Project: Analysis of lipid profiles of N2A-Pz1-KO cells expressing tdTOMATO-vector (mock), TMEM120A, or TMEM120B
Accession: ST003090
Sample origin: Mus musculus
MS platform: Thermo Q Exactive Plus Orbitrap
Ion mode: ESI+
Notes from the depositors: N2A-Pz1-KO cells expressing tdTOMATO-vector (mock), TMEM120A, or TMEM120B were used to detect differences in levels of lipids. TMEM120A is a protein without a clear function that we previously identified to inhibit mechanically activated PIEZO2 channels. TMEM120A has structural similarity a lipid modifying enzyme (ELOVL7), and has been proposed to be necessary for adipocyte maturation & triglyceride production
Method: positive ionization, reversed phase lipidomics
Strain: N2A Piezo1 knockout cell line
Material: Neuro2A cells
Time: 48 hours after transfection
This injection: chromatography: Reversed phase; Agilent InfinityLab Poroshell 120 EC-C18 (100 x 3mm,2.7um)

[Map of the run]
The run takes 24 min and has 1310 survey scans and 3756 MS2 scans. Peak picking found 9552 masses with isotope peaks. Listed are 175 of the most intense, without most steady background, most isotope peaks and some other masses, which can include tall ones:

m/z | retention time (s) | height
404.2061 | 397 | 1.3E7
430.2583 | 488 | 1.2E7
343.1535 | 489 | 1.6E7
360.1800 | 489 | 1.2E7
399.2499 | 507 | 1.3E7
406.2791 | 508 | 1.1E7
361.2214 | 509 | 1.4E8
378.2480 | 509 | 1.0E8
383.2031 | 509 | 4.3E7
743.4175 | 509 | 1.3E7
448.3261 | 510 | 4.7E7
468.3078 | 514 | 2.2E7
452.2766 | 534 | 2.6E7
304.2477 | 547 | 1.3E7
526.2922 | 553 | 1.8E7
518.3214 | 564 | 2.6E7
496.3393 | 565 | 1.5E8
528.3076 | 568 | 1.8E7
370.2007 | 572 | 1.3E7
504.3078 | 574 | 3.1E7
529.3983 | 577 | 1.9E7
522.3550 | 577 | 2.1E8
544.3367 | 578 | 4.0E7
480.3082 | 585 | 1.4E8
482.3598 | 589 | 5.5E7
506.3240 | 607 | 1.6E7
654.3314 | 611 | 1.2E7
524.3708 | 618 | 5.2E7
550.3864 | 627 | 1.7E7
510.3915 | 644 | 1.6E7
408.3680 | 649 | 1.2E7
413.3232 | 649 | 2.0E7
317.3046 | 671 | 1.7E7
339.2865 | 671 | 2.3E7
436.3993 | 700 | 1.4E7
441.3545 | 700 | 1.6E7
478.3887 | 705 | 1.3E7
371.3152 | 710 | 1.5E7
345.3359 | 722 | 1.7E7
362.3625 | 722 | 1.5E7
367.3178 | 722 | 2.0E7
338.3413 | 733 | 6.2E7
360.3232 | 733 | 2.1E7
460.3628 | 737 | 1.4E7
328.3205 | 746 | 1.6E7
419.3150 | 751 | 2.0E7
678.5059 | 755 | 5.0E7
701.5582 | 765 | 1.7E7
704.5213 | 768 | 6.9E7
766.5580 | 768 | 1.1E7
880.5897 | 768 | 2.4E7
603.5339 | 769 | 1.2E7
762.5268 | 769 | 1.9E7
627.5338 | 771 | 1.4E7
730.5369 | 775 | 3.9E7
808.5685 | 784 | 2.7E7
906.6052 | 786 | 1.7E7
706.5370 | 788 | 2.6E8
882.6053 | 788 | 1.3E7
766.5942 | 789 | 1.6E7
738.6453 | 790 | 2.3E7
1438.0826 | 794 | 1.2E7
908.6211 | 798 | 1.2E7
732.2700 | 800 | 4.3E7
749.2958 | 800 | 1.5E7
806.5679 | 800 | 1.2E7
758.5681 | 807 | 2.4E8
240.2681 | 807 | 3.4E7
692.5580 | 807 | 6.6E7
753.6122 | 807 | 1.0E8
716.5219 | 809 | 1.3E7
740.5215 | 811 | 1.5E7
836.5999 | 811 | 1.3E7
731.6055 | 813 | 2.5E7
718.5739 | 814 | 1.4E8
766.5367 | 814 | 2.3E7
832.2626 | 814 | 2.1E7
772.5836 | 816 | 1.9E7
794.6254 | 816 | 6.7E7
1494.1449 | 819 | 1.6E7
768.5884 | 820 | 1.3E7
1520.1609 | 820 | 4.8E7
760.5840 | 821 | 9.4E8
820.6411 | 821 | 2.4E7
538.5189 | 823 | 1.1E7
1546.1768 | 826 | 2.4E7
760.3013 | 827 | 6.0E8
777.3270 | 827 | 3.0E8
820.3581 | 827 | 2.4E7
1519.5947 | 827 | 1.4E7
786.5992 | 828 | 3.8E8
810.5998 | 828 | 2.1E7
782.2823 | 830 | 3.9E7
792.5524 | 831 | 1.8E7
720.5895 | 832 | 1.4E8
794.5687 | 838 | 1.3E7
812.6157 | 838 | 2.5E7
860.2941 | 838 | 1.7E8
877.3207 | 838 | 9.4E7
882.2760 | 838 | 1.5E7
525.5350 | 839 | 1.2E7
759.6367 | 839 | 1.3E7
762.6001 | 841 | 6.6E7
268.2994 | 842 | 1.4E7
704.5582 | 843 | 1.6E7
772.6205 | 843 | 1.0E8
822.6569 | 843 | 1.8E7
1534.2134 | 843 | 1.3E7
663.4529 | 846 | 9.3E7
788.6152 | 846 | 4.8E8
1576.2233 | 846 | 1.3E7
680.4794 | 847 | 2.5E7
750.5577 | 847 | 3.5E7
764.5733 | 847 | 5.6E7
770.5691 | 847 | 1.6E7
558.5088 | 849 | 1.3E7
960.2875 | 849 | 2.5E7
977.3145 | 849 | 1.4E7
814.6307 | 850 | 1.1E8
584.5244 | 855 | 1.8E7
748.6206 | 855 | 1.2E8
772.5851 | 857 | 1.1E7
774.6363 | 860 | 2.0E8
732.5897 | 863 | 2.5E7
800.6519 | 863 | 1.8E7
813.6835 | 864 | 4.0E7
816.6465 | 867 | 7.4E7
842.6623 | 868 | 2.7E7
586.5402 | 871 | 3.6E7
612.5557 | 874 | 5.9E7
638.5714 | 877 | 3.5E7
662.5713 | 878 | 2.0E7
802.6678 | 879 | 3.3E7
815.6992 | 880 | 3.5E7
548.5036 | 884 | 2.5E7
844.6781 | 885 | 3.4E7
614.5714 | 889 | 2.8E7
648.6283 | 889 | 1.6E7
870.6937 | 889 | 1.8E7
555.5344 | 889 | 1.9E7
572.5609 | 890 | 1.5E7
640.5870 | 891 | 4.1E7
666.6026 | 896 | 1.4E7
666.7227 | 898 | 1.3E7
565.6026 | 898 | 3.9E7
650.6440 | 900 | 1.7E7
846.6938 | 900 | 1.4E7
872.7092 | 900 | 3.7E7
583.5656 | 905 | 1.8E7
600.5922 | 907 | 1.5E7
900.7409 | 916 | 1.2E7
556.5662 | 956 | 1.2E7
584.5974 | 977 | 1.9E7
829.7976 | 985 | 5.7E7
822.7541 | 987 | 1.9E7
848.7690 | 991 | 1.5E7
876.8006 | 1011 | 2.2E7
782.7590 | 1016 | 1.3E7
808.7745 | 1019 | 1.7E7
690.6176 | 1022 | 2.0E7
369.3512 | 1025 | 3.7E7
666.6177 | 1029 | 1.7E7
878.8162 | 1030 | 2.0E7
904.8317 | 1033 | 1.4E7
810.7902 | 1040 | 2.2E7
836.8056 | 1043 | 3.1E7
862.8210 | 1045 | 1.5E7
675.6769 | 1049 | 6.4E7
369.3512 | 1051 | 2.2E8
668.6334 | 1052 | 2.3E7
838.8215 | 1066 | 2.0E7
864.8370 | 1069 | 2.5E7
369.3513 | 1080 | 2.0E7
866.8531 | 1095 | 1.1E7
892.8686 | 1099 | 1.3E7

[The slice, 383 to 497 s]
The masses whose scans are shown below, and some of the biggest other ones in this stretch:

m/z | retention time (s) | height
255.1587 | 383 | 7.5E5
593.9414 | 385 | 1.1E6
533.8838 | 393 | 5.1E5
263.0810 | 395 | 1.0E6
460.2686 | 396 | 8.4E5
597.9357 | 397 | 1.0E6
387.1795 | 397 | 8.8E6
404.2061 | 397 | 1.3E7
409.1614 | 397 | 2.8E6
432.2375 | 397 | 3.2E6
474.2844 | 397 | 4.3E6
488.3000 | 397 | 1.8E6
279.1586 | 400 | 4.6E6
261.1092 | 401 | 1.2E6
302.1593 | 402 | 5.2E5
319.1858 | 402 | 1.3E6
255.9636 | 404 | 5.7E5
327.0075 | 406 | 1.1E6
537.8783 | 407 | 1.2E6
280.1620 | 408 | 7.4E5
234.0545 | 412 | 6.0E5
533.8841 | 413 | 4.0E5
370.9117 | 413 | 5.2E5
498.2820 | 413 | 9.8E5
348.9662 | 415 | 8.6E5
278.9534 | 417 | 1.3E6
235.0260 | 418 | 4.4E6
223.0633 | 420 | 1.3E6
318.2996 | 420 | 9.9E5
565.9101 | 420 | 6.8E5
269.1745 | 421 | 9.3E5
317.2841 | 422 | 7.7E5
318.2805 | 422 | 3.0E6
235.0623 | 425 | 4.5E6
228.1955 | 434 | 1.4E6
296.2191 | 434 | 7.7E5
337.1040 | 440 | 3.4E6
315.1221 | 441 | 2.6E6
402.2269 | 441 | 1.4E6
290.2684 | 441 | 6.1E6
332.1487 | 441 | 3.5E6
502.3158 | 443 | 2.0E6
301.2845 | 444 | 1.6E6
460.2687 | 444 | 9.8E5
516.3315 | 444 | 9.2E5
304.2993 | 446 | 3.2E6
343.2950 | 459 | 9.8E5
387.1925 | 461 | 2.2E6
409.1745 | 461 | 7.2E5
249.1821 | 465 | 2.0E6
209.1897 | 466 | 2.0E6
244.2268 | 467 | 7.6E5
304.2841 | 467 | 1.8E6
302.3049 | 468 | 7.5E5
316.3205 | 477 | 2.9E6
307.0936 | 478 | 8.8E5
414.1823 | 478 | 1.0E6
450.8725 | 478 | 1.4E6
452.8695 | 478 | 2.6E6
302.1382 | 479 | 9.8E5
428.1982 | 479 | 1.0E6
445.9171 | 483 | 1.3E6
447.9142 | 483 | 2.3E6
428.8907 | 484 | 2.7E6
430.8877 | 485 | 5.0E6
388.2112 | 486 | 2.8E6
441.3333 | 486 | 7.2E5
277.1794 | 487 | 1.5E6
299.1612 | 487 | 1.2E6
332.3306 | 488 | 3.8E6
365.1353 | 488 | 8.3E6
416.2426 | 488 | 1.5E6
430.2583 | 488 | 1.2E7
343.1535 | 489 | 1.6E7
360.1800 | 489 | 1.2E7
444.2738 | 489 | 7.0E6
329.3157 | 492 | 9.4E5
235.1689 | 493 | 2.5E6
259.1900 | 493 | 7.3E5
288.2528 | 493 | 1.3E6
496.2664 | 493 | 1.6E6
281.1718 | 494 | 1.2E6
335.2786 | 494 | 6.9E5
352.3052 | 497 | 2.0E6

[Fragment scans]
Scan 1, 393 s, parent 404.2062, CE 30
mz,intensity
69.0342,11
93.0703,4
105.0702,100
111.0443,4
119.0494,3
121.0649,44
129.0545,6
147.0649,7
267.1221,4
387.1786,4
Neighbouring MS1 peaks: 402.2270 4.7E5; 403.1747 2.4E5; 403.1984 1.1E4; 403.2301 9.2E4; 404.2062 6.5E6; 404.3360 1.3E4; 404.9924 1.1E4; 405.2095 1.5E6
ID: C22H30NO6+; most likely C22H26O6 as [M+NH4]+. No structure assigned.
Possible structures for C22H26O6 [M+NH4]+ (probability): 47% Cc1ccc(C2OC3COC(c4ccc(C)cc4)OC3C(C(O)CO)O2)cc1; 9% Cc1ccc(C2OCC(C(O)C(O)C3COC(c4ccc(C)cc4)O3)O2)cc1; 4% Cc1ccccc1C1OC2COC(c3ccccc3C)OC2C(C(O)CO)O1; 3% Cc1ccc(C2OCC(C3OC(c4ccc(C)cc4)OC3C(O)CO)O2)cc1; 37% none of these
Assigned peaks: 147.0649 C6H11O4+; 129.0545 C6H9O3+; 121.0649 C8H9O+; 105.0702 C8H9+; 93.0703 C7H9+; 69.0342 C4H5O+

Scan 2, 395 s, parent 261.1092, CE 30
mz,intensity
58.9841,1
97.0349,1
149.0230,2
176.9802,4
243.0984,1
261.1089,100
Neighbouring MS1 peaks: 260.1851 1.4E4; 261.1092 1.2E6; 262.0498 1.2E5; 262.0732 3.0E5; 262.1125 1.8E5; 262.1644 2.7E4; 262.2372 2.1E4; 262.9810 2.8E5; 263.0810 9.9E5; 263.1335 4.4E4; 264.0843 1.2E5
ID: Ion formula C13H18NaO4+; adduct and structure open. This ion alone may not settle the call.

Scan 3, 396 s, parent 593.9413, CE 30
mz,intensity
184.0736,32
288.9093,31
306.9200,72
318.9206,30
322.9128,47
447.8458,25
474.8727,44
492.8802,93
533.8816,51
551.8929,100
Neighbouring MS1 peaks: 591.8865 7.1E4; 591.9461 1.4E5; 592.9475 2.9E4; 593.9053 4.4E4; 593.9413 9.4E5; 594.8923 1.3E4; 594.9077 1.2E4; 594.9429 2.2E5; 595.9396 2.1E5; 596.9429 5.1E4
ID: Likely inorganic or metal-containing ion.

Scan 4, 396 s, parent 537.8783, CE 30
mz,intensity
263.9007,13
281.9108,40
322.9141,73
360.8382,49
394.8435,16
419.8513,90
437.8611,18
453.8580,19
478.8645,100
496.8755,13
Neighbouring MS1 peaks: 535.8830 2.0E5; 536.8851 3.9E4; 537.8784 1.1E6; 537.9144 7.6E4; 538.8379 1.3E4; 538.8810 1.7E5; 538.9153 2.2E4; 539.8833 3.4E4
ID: Likely inorganic or metal-containing ion.

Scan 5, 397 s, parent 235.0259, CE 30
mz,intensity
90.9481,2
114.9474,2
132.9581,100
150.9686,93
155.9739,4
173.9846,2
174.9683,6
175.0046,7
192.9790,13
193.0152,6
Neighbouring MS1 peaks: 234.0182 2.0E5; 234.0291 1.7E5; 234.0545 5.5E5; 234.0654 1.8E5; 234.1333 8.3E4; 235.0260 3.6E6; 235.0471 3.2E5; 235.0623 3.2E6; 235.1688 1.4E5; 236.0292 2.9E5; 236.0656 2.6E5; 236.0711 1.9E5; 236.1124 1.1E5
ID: Likely inorganic or metal-containing ion. The spectrum may be mixed.

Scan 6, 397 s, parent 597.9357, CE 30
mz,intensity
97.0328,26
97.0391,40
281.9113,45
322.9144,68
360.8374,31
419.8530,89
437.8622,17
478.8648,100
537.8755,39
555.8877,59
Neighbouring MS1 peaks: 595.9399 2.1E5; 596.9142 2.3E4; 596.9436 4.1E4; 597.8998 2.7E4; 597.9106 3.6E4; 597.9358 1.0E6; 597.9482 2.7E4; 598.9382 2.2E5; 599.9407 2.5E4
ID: Likely inorganic or metal-containing ion.

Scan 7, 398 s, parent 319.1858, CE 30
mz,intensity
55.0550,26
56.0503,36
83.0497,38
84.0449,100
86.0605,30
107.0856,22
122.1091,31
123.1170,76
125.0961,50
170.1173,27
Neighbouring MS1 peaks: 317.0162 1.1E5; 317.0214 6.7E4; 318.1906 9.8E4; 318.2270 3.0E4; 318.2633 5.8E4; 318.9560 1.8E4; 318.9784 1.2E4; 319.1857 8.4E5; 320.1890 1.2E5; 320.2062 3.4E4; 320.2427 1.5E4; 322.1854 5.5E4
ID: Ion formula C14H27N2O6+; adduct and structure open. This ion alone may not settle the call.
Assigned peaks: 170.1173 C9H16NO2+; 125.0961 C8H13O+; 123.1170 C9H15+; 107.0856 C8H11+; 86.0605 C4H8NO+; 84.0449 C4H6NO+; 83.0497 C5H7O+; 56.0503 C3H6N+; 55.0550 C4H7+

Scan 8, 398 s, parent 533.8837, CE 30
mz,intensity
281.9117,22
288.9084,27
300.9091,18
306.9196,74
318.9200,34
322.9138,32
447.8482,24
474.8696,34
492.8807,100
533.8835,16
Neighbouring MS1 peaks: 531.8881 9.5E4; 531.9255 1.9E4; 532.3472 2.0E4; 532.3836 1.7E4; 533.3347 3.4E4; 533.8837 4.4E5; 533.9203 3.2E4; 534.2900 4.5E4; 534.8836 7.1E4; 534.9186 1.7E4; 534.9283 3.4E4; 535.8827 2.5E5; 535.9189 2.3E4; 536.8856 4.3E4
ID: Likely inorganic or metal-containing ion.

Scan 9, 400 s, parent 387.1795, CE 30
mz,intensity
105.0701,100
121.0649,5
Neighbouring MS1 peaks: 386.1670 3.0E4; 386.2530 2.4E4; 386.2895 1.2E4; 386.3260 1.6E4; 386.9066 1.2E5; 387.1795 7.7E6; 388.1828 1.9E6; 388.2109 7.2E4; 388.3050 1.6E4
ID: Comes out with scan 1, and together they fit one molecule, C22H26O6, as [M+NH4]+ there and [M+H]+ here. So this ion is probably C22H27O6+.
Assigned peaks: 121.0649 C8H9O+; 105.0701 C8H9+

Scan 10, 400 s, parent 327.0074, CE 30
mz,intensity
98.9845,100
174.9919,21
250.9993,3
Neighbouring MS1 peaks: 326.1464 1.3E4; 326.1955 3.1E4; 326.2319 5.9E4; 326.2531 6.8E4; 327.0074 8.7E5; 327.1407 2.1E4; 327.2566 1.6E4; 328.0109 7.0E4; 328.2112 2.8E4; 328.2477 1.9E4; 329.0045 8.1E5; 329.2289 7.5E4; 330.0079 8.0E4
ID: Ion formula probably C9H19Cl3O4P+. A better scan would help confirm this.
Possible structures for C9H18Cl3O4P [M+H]+ (probability): 28% Tris(1-chloro-2-propyl)phosphate, CC(CCl)OP(=O)(OC(C)CCl)OC(C)CCl; 3% Tris(2-chloropropyl) phosphate, CC(Cl)COP(=O)(OCC(C)Cl)OCC(C)Cl; 69% none of these

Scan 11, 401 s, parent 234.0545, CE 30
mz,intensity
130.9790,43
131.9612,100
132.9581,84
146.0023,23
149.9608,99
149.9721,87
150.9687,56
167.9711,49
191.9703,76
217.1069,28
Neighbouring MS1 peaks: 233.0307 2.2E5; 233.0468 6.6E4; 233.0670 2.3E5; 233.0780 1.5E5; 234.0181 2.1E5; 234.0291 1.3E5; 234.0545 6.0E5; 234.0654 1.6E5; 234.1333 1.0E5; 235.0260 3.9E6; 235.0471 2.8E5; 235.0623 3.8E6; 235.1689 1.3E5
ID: Probably not a sample metabolite as such: iron adduct ion, FeC8H18O4+. The spectrum may be mixed.

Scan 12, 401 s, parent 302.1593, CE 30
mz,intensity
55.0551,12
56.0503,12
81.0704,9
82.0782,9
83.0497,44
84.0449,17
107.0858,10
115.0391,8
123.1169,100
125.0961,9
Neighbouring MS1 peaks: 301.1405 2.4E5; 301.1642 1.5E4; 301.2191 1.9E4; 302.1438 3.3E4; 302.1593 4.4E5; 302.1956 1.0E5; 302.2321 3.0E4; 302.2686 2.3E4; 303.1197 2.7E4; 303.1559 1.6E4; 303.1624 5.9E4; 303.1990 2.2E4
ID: Ion formula C14H24NO6+; adduct and structure open.
Assigned peaks: 125.0961 C8H13O+; 123.1169 C9H15+; 115.0391 C5H7O3+; 107.0858 C8H11+; 84.0449 C4H6NO+; 83.0497 C5H7O+; 81.0704 C6H9+; 56.0503 C3H6N+; 55.0551 C4H7+

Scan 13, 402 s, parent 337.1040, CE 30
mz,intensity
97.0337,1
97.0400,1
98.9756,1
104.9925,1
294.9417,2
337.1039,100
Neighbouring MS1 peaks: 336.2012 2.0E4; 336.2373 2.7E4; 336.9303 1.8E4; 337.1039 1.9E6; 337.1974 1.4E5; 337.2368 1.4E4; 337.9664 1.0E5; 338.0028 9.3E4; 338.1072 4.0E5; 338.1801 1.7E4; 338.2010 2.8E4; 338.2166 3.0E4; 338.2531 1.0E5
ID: Ion formula C18H18NaO5+; adduct and structure open. This ion alone may not settle the call.

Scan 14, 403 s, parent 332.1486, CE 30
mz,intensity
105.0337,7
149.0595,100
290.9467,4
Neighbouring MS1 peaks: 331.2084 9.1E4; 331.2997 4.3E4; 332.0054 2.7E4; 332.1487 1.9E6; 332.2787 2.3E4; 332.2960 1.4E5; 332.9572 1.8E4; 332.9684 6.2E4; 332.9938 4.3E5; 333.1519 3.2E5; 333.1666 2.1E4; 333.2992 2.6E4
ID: Comes out with scan 13, and together they fit one molecule, C18H18O5, as [M+Na]+ there and [M+NH4]+ here. [M+NH4]+ of C18H18O5, probably Diethylene glycol dibenzoate, O=C(OCCOCCOC(=O)c1ccccc1)c1ccccc1. Likely class: Benzene and substituted derivatives.
Possible structures for C18H18O5 [M+NH4]+ (probability): 87% Diethylene glycol dibenzoate, O=C(OCCOCCOC(=O)c1ccccc1)c1ccccc1; 13% none of these
Assigned peaks: 149.0595 C9H9O2+; 105.0337 C7H5O+ benzoyl

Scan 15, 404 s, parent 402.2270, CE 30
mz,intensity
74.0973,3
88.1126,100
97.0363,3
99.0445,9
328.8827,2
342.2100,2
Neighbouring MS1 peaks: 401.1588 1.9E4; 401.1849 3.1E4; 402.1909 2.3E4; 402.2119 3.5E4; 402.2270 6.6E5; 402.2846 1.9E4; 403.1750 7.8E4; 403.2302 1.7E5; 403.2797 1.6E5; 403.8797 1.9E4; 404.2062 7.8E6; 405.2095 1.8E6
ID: Formula candidates: C23H32NO5+ 0.65. Assuming C23H32NO5+: fragments: 99.0445 C5H7O2+, 88.1126 C5H14N+. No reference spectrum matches.

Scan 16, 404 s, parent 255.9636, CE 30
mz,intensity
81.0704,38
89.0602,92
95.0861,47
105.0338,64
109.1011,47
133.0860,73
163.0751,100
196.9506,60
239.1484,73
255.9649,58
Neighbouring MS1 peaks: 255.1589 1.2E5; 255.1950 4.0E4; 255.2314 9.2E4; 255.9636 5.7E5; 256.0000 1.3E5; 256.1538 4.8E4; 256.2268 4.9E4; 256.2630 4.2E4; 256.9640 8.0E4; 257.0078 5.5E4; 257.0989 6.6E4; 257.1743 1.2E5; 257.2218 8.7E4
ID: No formula scored well. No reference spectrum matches.

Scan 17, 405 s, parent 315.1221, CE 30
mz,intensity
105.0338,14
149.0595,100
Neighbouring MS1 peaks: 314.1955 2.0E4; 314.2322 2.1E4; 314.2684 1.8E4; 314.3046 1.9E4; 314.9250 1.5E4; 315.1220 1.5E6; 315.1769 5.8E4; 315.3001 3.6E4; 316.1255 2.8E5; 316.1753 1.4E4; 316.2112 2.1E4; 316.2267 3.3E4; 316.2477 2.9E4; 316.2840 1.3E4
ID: Comes out with scan 14, and together they fit one molecule, C18H18O5, as [M+NH4]+ there and [M+H]+ here. Tentatively Diethylene glycol dibenzoate, O=C(OCCOCCOC(=O)c1ccccc1)c1ccccc1 (C18H18O5, [M+H]+).
Possible structures for C18H18O5 [M+H]+ (probability): 59% Diethylene glycol dibenzoate, O=C(OCCOCCOC(=O)c1ccccc1)c1ccccc1; 41% none of these
Assigned peaks: 149.0595 C9H9O2+; 105.0338 C7H5O+

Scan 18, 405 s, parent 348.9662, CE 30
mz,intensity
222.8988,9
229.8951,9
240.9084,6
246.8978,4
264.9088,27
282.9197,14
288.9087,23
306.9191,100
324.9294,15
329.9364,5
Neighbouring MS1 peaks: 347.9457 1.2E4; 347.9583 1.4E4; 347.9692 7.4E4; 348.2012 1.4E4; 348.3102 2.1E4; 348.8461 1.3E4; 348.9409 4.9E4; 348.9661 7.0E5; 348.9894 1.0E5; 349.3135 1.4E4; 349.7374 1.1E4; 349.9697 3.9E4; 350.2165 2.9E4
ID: Likely inorganic or metal-containing ion.

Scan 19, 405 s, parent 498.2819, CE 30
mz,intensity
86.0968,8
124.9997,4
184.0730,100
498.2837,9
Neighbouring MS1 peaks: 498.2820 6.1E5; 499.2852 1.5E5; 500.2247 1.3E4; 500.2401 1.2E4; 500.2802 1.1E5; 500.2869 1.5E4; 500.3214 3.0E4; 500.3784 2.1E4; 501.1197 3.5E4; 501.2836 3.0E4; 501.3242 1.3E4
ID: A weak lead: LPS 16:0, C22H44NO9P, [M+H]+.
Assigned peaks: 498.2837 precursor; 184.0730 C5H15NO4P+; 86.0968 C5H12N+

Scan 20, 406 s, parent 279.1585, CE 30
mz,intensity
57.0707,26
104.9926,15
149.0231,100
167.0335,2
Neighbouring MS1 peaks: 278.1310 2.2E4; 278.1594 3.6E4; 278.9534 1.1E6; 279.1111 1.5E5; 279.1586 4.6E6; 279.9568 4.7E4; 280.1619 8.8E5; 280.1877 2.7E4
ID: [M+H]+ of C16H22O4; a weak lead is Dibutyl phthalate, CCCCOC(=O)c1ccccc1C(=O)OCCCC or something close to it.
Assigned peaks: 149.0231 C8H5O3+; 57.0707 C4H9+

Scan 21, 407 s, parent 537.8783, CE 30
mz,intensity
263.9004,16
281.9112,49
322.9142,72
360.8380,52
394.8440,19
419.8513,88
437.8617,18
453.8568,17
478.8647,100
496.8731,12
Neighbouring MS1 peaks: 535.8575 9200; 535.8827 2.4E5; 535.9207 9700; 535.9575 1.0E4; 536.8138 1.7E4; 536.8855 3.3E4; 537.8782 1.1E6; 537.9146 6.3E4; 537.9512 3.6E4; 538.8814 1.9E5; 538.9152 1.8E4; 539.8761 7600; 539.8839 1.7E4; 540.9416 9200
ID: Likely inorganic or metal-containing ion.

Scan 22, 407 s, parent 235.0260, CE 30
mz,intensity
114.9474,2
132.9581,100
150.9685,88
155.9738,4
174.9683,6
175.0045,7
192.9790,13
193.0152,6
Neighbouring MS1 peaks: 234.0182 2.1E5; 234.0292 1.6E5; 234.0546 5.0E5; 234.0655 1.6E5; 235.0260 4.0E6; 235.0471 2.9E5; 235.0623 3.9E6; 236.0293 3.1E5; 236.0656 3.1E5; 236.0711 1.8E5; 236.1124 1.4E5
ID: Likely inorganic or metal-containing ion. The spectrum may be mixed.

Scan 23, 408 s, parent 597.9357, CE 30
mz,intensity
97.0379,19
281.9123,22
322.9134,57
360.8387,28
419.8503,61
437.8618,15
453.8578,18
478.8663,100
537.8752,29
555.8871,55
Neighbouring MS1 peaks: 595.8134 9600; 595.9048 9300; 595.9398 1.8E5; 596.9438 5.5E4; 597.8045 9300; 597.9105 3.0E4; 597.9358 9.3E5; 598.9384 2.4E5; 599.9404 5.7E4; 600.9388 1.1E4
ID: Likely inorganic or metal-containing ion.

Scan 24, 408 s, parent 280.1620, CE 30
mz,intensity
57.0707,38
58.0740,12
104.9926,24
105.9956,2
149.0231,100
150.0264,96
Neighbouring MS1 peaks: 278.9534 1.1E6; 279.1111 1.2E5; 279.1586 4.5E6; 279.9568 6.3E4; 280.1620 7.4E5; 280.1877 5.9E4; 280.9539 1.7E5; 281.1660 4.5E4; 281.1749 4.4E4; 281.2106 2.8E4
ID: [M+H]+ of C16H22O4; a weak lead is 2-O-butan-2-yl 1-O-butyl benzene-1,2-dicarboxylate, CCCCOC(=O)c1ccccc1C(=O)OC(C)CC or something close to it. What was isolated is the M+1 isotope of that ion.

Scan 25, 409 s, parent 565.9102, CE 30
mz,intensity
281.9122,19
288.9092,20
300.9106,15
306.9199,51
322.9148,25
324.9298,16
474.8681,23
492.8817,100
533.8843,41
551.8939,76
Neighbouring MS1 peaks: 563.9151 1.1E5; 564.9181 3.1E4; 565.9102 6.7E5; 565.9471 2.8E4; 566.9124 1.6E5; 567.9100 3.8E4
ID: Likely inorganic or metal-containing ion.

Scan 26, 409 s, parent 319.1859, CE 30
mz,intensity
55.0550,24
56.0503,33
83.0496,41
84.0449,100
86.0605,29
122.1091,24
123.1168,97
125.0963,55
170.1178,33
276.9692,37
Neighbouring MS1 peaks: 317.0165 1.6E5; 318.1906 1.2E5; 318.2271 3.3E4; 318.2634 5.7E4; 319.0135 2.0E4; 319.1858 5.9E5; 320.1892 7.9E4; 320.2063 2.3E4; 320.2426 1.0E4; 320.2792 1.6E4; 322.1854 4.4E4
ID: Formula candidates: C14H27N2O6+ 0.60. The first would be C14H26N2O6 as [M+H]+. Assuming C14H27N2O6+: fragments: 170.1178 C9H16NO2+, 125.0963 C8H13O+, 123.1168 C9H15+, 86.0605 C4H8NO+, 84.0449 C4H6NO+, 83.0496 C5H7O+, 56.0503 C3H6N+, 55.0550 C4H7+. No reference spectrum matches.

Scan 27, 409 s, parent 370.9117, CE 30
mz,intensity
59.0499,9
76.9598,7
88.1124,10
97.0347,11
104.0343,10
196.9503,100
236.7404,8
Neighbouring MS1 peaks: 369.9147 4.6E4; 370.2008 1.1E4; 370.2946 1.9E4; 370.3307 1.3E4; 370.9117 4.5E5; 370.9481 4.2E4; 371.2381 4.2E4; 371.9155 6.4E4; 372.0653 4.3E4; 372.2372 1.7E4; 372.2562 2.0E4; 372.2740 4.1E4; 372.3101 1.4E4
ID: Small ions: 104.0343 C3H6NO3+, 88.1124 C5H14N+. No formula scored well. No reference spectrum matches.

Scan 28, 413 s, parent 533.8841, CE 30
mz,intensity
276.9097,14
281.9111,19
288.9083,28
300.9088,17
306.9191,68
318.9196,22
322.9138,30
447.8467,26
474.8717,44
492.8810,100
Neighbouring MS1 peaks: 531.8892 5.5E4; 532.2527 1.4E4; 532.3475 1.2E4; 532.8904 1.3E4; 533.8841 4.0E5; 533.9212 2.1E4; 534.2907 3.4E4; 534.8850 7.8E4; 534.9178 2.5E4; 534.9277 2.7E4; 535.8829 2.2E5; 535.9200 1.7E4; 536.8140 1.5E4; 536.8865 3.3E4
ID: Likely inorganic or metal-containing ion.

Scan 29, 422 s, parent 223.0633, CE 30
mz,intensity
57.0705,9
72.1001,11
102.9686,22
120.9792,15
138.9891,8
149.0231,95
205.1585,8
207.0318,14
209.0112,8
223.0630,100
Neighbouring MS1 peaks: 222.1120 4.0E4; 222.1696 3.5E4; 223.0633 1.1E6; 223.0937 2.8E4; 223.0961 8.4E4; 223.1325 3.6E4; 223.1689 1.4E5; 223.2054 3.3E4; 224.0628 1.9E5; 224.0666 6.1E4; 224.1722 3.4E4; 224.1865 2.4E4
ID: Small ions: 57.0705 C4H9+. No formula scored well. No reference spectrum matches.

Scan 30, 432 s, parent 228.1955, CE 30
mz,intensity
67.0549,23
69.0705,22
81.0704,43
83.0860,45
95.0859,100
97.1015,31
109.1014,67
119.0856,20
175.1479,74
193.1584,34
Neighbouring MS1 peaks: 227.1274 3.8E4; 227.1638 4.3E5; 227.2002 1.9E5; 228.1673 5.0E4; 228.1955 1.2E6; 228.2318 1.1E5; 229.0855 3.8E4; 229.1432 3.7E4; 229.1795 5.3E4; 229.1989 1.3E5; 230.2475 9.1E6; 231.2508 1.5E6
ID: Ion formula C13H26NO2+; adduct and structure open. Likely class: Fatty Acyls.
Assigned peaks: 193.1584 C13H21O+ (H2O + NH3 lost); 175.1479 C13H19+ (2 H2O + NH3 lost); 119.0856 C9H11+; 109.1014 C8H13+; 97.1015 C7H13+; 95.0859 C7H11+; 83.0860 C6H11+; 81.0704 C6H9+; 69.0705 C5H9+; 67.0549 C5H7+

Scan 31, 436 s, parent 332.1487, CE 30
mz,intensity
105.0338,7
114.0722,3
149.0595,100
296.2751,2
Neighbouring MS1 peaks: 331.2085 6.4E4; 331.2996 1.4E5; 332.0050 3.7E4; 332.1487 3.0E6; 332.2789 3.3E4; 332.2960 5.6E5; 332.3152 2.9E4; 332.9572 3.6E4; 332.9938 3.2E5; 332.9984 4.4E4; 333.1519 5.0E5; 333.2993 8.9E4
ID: This mass peaks at the same time as that of scan 13, and together they fit one molecule, C18H18O5, as [M+Na]+ there and [M+NH4]+ here. Diethylene glycol dibenzoate, O=C(OCCOCCOC(=O)c1ccccc1)c1ccccc1; C18H18O5, [M+NH4]+. No standard was run. Likely class: Benzene and substituted derivatives.
Possible structures for C18H18O5 [M+NH4]+ (probability): 93% Diethylene glycol dibenzoate, O=C(OCCOCCOC(=O)c1ccccc1)c1ccccc1; 7% none of these
Assigned peaks: 149.0595 C9H9O2+; 105.0338 C7H5O+ benzoyl

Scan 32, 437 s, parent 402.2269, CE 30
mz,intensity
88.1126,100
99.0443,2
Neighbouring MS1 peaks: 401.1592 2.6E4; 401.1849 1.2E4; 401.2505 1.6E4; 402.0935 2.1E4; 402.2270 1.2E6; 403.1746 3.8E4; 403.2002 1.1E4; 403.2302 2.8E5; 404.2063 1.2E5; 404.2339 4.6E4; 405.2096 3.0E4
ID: Level 4: C23H32NO5+.
Assigned peaks: 88.1126 C5H14N+

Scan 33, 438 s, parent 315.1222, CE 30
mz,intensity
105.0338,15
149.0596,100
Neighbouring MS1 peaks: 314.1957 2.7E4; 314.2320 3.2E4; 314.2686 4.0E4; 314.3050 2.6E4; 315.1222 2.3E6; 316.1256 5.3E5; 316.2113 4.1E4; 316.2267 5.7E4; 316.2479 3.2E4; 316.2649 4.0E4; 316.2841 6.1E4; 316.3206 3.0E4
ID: This mass peaks at the same time as that of scan 14, and the two masses fit one molecule, C18H18O5, as [M+NH4]+ there and [M+H]+ here. That would make the ion C18H19O5+.
Possible structures for C18H18O5 [M+H]+ (probability): 19% Diethylene glycol dibenzoate, O=C(OCCOCCOC(=O)c1ccccc1)c1ccccc1; 81% none of these
Assigned peaks: 149.0596 C9H9O2+; 105.0338 C7H5O+

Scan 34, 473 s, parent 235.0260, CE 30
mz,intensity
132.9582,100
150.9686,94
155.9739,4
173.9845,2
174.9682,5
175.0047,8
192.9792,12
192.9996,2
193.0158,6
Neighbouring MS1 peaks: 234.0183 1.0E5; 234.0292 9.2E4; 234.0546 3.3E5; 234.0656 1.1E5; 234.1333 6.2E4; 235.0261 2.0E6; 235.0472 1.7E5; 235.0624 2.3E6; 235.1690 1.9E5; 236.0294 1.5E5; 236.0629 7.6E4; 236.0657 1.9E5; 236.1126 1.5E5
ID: Likely inorganic or metal-containing ion. The spectrum may be mixed.

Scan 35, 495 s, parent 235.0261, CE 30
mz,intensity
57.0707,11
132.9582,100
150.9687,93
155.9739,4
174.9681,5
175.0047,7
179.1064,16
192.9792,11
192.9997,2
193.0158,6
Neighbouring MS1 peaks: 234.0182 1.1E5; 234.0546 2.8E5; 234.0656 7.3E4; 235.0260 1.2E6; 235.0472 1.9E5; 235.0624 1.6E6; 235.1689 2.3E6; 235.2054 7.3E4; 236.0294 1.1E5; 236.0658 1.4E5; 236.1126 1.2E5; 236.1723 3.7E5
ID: Likely inorganic or metal-containing ion. The spectrum may be mixed.

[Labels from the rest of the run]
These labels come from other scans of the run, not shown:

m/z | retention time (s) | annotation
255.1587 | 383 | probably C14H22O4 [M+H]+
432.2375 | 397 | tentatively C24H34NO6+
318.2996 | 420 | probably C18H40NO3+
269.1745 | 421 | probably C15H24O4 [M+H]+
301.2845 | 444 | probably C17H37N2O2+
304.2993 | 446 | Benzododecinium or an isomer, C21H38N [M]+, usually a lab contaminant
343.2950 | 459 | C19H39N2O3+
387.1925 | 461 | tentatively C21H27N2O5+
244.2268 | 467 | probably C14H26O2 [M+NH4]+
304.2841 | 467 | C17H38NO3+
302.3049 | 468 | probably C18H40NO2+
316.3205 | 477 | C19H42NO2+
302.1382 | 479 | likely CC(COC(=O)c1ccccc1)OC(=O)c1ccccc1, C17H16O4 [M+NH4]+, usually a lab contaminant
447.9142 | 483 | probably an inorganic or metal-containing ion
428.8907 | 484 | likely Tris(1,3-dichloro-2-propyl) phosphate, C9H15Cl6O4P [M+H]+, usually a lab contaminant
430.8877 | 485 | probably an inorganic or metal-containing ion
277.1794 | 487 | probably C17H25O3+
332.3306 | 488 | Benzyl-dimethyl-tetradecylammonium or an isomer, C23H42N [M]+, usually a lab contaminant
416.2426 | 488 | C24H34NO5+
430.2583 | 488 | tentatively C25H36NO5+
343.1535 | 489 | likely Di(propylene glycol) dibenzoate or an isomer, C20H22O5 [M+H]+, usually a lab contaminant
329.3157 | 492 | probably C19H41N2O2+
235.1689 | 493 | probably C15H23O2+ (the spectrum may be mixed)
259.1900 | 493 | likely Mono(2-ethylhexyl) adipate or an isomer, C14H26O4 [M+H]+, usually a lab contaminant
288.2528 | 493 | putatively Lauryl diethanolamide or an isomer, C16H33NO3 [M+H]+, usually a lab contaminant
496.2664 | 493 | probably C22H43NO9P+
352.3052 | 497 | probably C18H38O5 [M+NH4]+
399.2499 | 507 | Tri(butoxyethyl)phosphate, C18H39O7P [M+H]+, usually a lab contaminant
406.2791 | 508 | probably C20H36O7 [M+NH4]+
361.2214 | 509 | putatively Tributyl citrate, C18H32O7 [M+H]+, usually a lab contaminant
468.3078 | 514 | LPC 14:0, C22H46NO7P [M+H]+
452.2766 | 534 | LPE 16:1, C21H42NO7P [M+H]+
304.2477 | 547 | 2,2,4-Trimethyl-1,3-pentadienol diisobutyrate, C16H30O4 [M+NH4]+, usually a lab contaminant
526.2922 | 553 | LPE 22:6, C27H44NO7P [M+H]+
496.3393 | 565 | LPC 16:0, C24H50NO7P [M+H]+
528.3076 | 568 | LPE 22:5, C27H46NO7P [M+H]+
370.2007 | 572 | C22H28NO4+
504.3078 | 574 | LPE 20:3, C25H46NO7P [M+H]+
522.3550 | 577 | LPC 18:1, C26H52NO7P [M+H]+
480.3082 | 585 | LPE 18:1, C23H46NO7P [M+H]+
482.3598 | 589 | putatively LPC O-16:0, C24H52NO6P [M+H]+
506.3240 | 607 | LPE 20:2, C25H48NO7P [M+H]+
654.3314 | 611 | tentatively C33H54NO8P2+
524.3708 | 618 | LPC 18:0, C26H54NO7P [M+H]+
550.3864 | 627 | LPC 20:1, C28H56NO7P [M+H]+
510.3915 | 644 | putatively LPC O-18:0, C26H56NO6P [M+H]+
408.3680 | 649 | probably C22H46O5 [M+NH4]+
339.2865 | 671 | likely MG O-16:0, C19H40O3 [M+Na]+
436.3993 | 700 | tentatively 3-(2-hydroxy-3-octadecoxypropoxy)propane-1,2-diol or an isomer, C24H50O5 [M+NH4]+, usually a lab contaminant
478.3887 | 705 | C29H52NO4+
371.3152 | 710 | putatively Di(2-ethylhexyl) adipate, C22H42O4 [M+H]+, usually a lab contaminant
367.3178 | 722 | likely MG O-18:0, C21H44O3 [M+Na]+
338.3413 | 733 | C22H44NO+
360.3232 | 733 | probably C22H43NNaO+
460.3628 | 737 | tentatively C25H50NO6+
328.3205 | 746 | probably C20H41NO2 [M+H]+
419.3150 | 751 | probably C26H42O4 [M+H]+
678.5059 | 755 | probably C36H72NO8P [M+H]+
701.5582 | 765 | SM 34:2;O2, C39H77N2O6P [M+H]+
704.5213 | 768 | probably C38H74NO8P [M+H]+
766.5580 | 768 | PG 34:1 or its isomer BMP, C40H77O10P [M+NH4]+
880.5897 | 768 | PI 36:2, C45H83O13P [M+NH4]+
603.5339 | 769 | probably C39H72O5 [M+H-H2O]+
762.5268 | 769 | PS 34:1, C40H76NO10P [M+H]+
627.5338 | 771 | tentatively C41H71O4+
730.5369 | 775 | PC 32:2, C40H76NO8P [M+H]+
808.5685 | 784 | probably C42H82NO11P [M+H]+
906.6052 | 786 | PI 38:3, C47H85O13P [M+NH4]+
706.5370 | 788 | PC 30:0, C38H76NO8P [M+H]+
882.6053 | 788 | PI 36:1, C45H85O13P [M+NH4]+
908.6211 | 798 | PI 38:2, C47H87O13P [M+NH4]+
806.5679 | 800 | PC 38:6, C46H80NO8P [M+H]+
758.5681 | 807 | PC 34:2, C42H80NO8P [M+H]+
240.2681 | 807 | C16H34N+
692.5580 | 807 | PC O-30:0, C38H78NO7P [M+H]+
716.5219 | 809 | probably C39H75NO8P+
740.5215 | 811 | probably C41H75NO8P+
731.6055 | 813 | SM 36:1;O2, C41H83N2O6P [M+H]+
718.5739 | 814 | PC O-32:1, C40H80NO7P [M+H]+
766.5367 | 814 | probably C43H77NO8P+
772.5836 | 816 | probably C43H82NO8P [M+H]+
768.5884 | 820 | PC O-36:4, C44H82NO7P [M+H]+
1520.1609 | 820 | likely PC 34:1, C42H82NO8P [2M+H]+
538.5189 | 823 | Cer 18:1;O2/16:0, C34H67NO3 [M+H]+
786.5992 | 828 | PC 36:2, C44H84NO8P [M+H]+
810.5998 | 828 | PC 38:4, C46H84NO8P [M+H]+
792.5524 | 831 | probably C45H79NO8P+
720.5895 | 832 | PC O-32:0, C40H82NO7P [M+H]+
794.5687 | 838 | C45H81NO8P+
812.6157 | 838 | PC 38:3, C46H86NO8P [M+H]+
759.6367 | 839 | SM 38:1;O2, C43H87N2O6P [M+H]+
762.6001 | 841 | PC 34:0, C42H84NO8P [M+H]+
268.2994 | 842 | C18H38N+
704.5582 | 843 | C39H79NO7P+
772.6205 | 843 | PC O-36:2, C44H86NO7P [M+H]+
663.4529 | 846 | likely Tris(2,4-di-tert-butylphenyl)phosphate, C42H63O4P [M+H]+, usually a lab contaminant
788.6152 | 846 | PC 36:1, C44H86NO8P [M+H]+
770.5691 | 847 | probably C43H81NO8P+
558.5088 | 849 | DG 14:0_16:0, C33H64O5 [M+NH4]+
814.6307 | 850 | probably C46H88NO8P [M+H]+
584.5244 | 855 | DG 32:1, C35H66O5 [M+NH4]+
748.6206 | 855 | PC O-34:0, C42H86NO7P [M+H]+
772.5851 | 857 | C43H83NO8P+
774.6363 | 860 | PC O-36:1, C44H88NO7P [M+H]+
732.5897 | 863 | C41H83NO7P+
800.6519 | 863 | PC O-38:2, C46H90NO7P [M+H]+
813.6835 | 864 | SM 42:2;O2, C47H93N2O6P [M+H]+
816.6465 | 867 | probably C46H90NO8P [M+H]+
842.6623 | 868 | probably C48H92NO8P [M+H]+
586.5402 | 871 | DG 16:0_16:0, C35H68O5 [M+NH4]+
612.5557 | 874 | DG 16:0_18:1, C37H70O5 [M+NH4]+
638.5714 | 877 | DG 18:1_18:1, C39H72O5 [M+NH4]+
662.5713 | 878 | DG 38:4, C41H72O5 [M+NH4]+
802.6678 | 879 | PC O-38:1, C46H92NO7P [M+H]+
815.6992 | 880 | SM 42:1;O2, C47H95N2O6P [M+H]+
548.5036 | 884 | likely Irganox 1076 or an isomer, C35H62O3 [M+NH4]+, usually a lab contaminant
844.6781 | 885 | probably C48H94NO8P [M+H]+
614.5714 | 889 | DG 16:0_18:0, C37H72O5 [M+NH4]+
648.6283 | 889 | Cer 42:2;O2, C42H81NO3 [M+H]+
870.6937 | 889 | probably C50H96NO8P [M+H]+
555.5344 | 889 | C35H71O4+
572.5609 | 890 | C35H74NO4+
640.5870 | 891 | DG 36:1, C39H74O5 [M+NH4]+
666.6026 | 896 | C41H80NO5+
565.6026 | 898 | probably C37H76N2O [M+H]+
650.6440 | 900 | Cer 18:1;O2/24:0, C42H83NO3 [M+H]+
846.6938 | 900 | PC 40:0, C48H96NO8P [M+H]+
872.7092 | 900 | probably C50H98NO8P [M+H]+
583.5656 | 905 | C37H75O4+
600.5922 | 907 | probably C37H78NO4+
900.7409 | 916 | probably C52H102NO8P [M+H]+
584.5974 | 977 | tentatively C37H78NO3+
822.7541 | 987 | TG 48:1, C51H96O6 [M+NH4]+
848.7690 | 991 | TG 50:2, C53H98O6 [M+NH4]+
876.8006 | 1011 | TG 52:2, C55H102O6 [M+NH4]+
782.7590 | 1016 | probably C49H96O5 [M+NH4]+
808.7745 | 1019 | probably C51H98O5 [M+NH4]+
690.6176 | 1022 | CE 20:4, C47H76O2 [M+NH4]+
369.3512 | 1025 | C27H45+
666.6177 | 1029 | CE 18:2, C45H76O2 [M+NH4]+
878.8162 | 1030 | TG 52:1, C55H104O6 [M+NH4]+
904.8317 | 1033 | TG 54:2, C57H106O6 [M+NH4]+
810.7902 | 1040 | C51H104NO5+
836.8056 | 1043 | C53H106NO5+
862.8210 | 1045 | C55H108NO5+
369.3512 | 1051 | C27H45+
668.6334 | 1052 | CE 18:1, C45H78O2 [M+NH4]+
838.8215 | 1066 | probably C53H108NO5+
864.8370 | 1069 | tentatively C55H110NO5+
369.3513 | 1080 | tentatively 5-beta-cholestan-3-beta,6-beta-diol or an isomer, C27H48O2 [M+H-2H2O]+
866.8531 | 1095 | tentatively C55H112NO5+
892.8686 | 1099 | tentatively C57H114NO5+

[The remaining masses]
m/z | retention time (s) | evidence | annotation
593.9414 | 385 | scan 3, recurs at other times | probably an inorganic or metal-containing ion (perhaps background, or a peak's tail)
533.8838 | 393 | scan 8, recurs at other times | probably an inorganic or metal-containing ion (perhaps background, or a peak's tail)
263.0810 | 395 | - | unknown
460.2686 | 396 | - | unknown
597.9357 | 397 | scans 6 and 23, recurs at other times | probably an inorganic or metal-containing ion (perhaps background, or a peak's tail)
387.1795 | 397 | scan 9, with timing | probably [M+H]+ of the molecule that gives 404.2061 (C22H26O6)
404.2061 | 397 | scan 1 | probably C22H26O6 [M+NH4]+
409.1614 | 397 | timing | probably [M+Na]+ of the molecule that gives 404.2061 (C22H26O6)
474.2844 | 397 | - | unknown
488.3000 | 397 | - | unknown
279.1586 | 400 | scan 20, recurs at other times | tentatively Dibutyl phthalate or an isomer, C16H22O4 [M+H]+, usually a lab contaminant (perhaps background, or a peak's tail)
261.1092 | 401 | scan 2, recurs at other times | probably C13H18NaO4+ (perhaps background, or a peak's tail)
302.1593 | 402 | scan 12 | C14H24NO6+
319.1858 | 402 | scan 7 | probably C14H27N2O6+
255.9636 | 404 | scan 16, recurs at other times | unknown (perhaps background, or a peak's tail)
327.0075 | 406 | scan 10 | tentatively C9H19Cl3O4P+
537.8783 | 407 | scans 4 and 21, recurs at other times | probably an inorganic or metal-containing ion (perhaps background, or a peak's tail)
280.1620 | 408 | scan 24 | perhaps an isotope peak of C16H23O4+
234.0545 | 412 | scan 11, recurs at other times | probably an iron adduct ion (perhaps background, or a peak's tail)
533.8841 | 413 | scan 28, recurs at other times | probably an inorganic or metal-containing ion (perhaps background, or a peak's tail)
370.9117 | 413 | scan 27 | unknown
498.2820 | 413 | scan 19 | tentatively LPS 16:0, C22H44NO9P [M+H]+
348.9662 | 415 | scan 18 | probably an inorganic or metal-containing ion
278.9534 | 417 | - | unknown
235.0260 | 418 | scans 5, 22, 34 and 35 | probably an inorganic or metal-containing ion
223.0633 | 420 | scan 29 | unknown
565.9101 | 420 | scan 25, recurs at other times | probably an inorganic or metal-containing ion (perhaps background, or a peak's tail)
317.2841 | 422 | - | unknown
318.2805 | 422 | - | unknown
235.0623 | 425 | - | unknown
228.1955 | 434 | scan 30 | C13H26NO2+
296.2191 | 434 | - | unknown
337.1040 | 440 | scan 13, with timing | probably [M+Na]+ of the molecule that gives 332.1487 (likely Diethylene glycol dibenzoate), usually a lab contaminant
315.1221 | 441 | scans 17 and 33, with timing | probably [M+H]+ of the molecule that gives 332.1487 (likely Diethylene glycol dibenzoate), usually a lab contaminant
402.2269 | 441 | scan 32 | C23H32NO5+
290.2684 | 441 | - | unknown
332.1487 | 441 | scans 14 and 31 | likely Diethylene glycol dibenzoate, C18H18O5 [M+NH4]+, usually a lab contaminant
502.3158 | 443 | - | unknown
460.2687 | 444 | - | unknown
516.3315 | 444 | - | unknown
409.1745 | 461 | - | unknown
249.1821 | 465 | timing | probably [M+Na]+ of the molecule that gives 244.2268 (C14H26O2)
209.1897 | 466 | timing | probably [M+H-H2O]+ of the molecule that gives 244.2268 (C14H26O2)
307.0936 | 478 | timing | probably [M+Na]+ of the molecule that gives 302.1382 (likely CC(COC(=O)c1ccccc1)OC(=O)c1ccccc1), usually a lab contaminant
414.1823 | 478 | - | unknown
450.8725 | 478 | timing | probably [M+Na]+ of the molecule that gives 428.8907 (likely Tris(1,3-dichloro-2-propyl) phosphate), usually a lab contaminant
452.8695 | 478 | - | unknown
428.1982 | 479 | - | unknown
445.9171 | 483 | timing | probably [M+NH4]+ of the molecule that gives 428.8907 (likely Tris(1,3-dichloro-2-propyl) phosphate), usually a lab contaminant
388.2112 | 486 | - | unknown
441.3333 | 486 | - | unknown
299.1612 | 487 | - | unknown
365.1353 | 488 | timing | probably [M+Na]+ of the molecule that gives 343.1535 (likely Di(propylene glycol) dibenzoate or an isomer), usually a lab contaminant
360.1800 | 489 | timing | probably [M+NH4]+ of the molecule that gives 343.1535 (likely Di(propylene glycol) dibenzoate or an isomer), usually a lab contaminant
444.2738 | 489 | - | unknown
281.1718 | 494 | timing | probably [M+Na]+ of the molecule that gives 259.1900 (likely Mono(2-ethylhexyl) adipate or an isomer), usually a lab contaminant
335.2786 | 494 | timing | probably [M+H]+ of the molecule that gives 352.3052 (C18H38O5)
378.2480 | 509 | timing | probably [M+NH4]+ of the molecule that gives 361.2214 (putatively Tributyl citrate), usually a lab contaminant
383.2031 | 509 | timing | probably [M+Na]+ of the molecule that gives 361.2214 (putatively Tributyl citrate), usually a lab contaminant
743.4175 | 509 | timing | probably [2M+Na]+ of the molecule that gives 361.2214 (putatively Tributyl citrate), usually a lab contaminant
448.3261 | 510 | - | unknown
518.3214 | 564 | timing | probably [M+Na]+ of the molecule that gives 496.3393 (LPC 16:0)
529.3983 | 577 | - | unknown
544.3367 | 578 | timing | probably [M+Na]+ of the molecule that gives 522.3550 (LPC 18:1)
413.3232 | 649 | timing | probably [M+Na]+ of the molecule that gives 408.3680 (C22H46O5)
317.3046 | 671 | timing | probably [M+H]+ of the molecule that gives 339.2865 (likely MG O-16:0)
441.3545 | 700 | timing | probably [M+Na]+ of the molecule that gives 436.3993 (C24H50O5), usually a lab contaminant
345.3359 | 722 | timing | probably [M+H]+ of the molecule that gives 367.3178 (likely MG O-18:0)
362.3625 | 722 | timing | probably [M+NH4]+ of the molecule that gives 367.3178 (likely MG O-18:0)
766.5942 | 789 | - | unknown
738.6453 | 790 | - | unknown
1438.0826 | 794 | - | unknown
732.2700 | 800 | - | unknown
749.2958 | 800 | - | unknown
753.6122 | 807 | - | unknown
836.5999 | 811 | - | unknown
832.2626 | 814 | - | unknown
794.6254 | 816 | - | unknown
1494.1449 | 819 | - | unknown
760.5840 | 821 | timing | probably [M+H]+ of the molecule that gives 1520.1609 (likely PC 34:1)
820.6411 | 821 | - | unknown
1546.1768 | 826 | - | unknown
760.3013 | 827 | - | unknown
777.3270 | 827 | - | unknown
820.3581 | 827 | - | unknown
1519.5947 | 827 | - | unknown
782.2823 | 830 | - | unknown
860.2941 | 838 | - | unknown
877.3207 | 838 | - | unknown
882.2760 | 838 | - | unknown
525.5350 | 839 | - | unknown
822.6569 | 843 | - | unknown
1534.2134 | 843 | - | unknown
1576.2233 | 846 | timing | probably [2M+H]+ of the molecule that gives 788.6152 (PC 36:1)
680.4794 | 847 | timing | probably [M+NH4]+ of the molecule that gives 663.4529 (likely Tris(2,4-di-tert-butylphenyl)phosphate), usually a lab contaminant
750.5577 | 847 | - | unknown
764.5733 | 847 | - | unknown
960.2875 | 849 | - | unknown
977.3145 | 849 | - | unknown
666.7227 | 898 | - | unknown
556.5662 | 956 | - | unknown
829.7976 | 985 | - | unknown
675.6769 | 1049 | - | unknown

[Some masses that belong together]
- At 397 s, 3 masses probably come from one molecule, C22H26O6: 404.2061 [M+NH4]+, 387.1795 [M+H]+ and 409.1614 [M+Na]+.
- At 441 s, 3 masses probably come from one molecule, likely Diethylene glycol dibenzoate (C18H18O5), usually a lab contaminant: 332.1487 [M+NH4]+, 315.1221 [M+H]+ and 337.1040 [M+Na]+.
- At 467 s, 3 masses probably come from one molecule, C14H26O2: 244.2268 [M+NH4]+, 249.1821 [M+Na]+ and 209.1897 [M+H-H2O]+.
- At 479 s, 2 masses probably come from one molecule, likely CC(COC(=O)c1ccccc1)OC(=O)c1ccccc1 (C17H16O4), usually a lab contaminant: 302.1382 [M+NH4]+ and 307.0936 [M+Na]+.
- At 484 s, 3 masses probably come from one molecule, likely Tris(1,3-dichloro-2-propyl) phosphate (C9H15Cl6O4P), usually a lab contaminant: 428.8907 [M+H]+, 450.8725 [M+Na]+ and 445.9171 [M+NH4]+.
- At 489 s, 3 masses probably come from one molecule, likely Di(propylene glycol) dibenzoate or an isomer (C20H22O5), usually a lab contaminant: 343.1535 [M+H]+, 365.1353 [M+Na]+ and 360.1800 [M+NH4]+.
- At 493 s, 2 masses probably come from one molecule, likely Mono(2-ethylhexyl) adipate or an isomer (C14H26O4), usually a lab contaminant: 259.1900 [M+H]+ and 281.1718 [M+Na]+.
- At 497 s, 2 masses probably come from one molecule, C18H38O5: 352.3052 [M+NH4]+ and 335.2786 [M+H]+.
- At 509 s, 4 masses probably come from one molecule, putatively Tributyl citrate (C18H32O7), usually a lab contaminant: 361.2214 [M+H]+, 383.2031 [M+Na]+, 378.2480 [M+NH4]+ and 743.4175 [2M+Na]+.
- At 565 s, 2 masses probably come from one molecule, LPC 16:0 (C24H50NO7P): 496.3393 [M+H]+ and 518.3214 [M+Na]+.
- At 577 s, 2 masses probably come from one molecule, LPC 18:1 (C26H52NO7P): 522.3550 [M+H]+ and 544.3367 [M+Na]+.
- At 649 s, 2 masses probably come from one molecule, C22H46O5: 408.3680 [M+NH4]+ and 413.3232 [M+Na]+.
- At 671 s, 2 masses probably come from one molecule, likely MG O-16:0 (C19H40O3): 339.2865 [M+Na]+ and 317.3046 [M+H]+.
- At 700 s, 2 masses probably come from one molecule, tentatively 3-(2-hydroxy-3-octadecoxypropoxy)propane-1,2-diol or an isomer (C24H50O5), usually a lab contaminant: 436.3993 [M+NH4]+ and 441.3545 [M+Na]+.
- At 722 s, 3 masses probably come from one molecule, likely MG O-18:0 (C21H44O3): 367.3178 [M+Na]+, 345.3359 [M+H]+ and 362.3625 [M+NH4]+.
- At 820 s, 2 masses probably come from one molecule, likely PC 34:1 (C42H82NO8P): 1520.1609 [2M+H]+ and 760.5840 [M+H]+.
- At 846 s, 2 masses probably come from one molecule, PC 36:1 (C44H86NO8P): 788.6152 [M+H]+ and 1576.2233 [2M+H]+.
- At 846 s, 2 masses probably come from one molecule, likely Tris(2,4-di-tert-butylphenyl)phosphate (C42H63O4P), usually a lab contaminant: 663.4529 [M+H]+ and 680.4794 [M+NH4]+.